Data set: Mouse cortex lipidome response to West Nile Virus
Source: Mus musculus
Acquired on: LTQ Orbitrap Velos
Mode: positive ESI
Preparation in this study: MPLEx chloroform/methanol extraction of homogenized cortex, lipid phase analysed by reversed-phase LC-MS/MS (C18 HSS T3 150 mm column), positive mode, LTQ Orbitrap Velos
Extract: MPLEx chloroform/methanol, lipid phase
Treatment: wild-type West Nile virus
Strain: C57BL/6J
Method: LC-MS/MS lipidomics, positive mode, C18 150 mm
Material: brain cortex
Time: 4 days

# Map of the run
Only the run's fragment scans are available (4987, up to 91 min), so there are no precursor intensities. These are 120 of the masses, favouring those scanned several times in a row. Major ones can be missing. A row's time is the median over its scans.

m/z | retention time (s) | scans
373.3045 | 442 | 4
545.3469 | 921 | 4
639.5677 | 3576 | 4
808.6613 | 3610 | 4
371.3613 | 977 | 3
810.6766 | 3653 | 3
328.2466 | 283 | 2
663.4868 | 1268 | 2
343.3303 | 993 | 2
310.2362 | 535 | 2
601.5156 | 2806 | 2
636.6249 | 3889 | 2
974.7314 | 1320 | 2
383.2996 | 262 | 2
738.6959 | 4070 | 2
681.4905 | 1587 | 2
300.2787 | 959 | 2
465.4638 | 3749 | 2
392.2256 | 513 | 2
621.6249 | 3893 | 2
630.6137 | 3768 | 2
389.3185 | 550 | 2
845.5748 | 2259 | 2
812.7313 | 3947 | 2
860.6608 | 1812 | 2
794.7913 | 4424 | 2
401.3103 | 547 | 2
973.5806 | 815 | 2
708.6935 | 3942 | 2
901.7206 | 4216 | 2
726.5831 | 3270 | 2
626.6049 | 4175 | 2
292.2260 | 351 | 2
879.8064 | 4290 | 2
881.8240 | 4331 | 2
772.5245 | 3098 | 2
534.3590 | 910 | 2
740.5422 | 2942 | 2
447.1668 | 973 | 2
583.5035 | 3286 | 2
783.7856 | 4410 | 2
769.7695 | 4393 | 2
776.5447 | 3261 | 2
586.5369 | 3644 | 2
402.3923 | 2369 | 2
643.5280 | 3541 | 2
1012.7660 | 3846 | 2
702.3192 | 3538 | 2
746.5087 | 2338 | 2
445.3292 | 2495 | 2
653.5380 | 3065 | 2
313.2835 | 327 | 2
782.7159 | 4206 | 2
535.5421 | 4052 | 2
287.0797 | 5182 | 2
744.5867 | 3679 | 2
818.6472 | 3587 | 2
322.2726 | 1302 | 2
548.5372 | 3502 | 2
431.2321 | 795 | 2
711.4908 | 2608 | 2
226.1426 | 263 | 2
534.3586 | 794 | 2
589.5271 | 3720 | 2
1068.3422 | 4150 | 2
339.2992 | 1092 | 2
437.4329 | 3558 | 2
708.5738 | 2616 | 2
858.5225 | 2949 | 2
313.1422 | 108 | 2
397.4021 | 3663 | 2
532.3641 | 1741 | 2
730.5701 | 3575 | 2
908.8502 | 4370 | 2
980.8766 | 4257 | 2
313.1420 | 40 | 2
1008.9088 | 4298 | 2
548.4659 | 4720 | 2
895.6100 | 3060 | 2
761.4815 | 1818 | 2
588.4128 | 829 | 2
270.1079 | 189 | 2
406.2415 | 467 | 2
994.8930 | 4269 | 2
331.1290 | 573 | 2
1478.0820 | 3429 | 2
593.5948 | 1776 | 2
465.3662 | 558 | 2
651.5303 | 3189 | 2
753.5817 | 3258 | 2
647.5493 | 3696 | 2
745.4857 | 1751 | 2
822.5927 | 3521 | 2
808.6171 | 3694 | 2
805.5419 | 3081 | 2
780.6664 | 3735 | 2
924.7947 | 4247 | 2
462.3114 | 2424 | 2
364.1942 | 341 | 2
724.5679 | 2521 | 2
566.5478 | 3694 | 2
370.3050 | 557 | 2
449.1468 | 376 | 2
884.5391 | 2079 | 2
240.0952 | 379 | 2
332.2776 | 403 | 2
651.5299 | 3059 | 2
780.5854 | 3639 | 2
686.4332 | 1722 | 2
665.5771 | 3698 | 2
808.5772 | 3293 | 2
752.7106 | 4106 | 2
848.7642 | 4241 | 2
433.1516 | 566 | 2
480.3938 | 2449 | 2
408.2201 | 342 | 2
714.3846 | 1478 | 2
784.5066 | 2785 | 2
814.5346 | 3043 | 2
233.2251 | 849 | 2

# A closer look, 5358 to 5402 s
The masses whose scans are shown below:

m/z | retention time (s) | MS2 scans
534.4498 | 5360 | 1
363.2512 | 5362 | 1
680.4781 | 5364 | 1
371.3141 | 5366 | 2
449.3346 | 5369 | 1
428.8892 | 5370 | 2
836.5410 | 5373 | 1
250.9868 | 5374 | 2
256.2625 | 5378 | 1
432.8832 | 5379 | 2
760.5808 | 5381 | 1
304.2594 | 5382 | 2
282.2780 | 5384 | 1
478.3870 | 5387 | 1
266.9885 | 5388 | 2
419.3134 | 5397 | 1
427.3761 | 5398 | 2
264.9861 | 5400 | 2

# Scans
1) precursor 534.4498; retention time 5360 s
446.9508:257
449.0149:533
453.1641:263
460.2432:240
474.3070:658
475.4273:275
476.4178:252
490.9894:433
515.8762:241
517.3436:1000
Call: Best ion formula, uncertain: C33H60NO4+. A better scan would help confirm this. Much of the strong signal is not assigned to this ion.

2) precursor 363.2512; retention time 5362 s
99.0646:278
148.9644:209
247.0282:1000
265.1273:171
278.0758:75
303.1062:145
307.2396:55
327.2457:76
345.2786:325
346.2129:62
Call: Best ion formula, uncertain: C22H35O4+. A better scan would help confirm this. Much of the strong signal is not assigned to this ion.

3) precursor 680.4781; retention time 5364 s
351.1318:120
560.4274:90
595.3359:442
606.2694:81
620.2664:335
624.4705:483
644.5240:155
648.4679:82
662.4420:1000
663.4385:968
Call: Best ion formula, uncertain: C42H67NO4P+. This ion alone may not settle the call.

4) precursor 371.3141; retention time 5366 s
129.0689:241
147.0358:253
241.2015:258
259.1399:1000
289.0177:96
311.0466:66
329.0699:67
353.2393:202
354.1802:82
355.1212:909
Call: The ion is C22H43O4+. A better scan would help confirm this. Much of the strong signal is not assigned to this ion.

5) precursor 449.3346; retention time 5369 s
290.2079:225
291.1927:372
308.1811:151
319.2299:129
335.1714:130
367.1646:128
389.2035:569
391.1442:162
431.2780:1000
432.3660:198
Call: The ion is C26H45N2O4+. A better scan would help confirm this.

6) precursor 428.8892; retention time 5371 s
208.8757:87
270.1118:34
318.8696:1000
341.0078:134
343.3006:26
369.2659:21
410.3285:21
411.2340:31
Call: The ion is C9H16Cl6O4P+. A better scan would help confirm this. Much of the strong signal is not assigned to this ion.

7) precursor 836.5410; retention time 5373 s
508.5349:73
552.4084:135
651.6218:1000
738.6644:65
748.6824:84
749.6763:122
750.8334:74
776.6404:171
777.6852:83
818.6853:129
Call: Best ion formula, uncertain: C46H79NO10P+. A better scan would help confirm this.

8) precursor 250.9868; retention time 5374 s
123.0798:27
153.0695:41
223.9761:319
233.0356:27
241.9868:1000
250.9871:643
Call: Reads as inorganic or metal-containing ion. (p = 0.80)

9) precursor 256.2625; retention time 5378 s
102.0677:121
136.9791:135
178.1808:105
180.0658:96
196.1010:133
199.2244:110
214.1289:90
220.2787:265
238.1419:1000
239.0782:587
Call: Best ion formula, uncertain: C16H34NO+. A better scan would help confirm this. Much of the strong signal is not assigned to this ion.

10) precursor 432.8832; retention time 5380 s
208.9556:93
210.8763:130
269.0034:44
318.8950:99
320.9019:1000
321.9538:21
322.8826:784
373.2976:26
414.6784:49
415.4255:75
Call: Reads as inorganic or metal-containing ion. (p = 0.80)

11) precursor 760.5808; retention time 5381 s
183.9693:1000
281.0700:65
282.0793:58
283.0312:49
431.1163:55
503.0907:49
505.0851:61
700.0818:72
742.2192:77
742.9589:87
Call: Best ion formula, uncertain: C42H83NO8P+. Much of the strong signal is not assigned to this ion.

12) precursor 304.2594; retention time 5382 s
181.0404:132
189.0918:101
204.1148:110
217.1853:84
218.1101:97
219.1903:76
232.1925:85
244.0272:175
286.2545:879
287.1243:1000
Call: The ion is C18H35NNaO+. This ion alone may not settle the call. Much of the strong signal is not assigned to this ion.

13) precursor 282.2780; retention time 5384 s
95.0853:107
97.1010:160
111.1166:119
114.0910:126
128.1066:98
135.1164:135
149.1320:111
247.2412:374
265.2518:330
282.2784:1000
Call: A weak lead: FA 18:1 amide, C18H35NO, [M+H]+. (p = 0.50).
Peaks:
  m/z 95.0853 C7H11+
  m/z 97.1010 C7H13+
  m/z 111.1166 C8H15+
  m/z 114.0910 C6H12NO+
  m/z 128.1066 C7H14NO+
  m/z 135.1164 C10H15+
  m/z 149.1320 C11H17+
  m/z 247.2412 C18H31+ loss of H2O + NH3
  m/z 265.2518 C18H33O+ loss of NH3
  m/z 282.2784 precursor

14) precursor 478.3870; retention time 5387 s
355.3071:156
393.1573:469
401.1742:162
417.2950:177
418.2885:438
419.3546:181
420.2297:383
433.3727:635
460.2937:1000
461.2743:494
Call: Best ion formula, uncertain: C29H52NO4+. A better scan would help confirm this. Much of the strong signal is not assigned to this ion.

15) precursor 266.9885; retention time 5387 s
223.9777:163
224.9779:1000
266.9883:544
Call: Reads as inorganic or metal-containing ion. (p = 0.80)

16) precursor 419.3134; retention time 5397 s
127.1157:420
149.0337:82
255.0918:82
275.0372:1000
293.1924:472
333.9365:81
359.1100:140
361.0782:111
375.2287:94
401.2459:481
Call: Best ion formula, uncertain: C26H43O4+. A better scan would help confirm this. Much of the strong signal is not assigned to this ion.

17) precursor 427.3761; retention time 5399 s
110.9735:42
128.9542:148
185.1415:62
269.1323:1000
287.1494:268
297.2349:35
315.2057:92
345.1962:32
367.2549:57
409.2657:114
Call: The ion is C26H51O4+. A better scan would help confirm this. Much of the strong signal is not assigned to this ion.

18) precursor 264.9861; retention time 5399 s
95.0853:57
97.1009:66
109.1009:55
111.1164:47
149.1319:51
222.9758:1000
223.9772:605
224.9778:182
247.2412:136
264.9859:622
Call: Mass differences fit C2H2O to 222.9758. No confident formula. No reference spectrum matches.

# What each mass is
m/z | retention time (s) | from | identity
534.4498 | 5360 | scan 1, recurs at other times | tentatively C33H60NO4+ (the spectrum may be mixed) (perhaps background, or a peak's tail)
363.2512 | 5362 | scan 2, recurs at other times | tentatively C22H35O4+ (the spectrum may be mixed) (perhaps background, or a peak's tail)
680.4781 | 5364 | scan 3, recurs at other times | tentatively C42H67NO4P+ (perhaps background, or a peak's tail)
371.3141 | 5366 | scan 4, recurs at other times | probably C22H43O4+ (the spectrum may be mixed) (perhaps background, or a peak's tail)
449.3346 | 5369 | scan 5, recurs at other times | probably C26H45N2O4+ (perhaps background, or a peak's tail)
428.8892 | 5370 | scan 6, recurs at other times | probably C9H16Cl6O4P+ (the spectrum may be mixed) (perhaps background, or a peak's tail)
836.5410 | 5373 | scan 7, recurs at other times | tentatively C46H79NO10P+ (perhaps background, or a peak's tail)
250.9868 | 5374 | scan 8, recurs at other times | probably an inorganic or metal-containing ion (perhaps background, or a peak's tail)
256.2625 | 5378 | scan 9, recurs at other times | tentatively C16H34NO+ (the spectrum may be mixed) (perhaps background, or a peak's tail)
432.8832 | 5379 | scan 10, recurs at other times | probably an inorganic or metal-containing ion (perhaps background, or a peak's tail)
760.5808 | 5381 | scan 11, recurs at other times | tentatively C42H83NO8P+ (the spectrum may be mixed) (perhaps background, or a peak's tail)
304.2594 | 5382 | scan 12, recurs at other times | probably C18H35NNaO+ (the spectrum may be mixed) (perhaps background, or a peak's tail)
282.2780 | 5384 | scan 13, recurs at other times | tentatively FA 18:1 amide, C18H35NO [M+H]+, usually a lab contaminant (perhaps background, or a peak's tail)
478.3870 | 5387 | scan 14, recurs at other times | tentatively C29H52NO4+ (the spectrum may be mixed) (perhaps background, or a peak's tail)
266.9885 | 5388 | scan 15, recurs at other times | probably an inorganic or metal-containing ion (perhaps background, or a peak's tail)
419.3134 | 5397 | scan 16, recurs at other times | tentatively C26H43O4+ (the spectrum may be mixed) (perhaps background, or a peak's tail)
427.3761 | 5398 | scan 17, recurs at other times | probably C26H51O4+ (the spectrum may be mixed) (perhaps background, or a peak's tail)
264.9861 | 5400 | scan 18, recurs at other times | no label (perhaps background, or a peak's tail)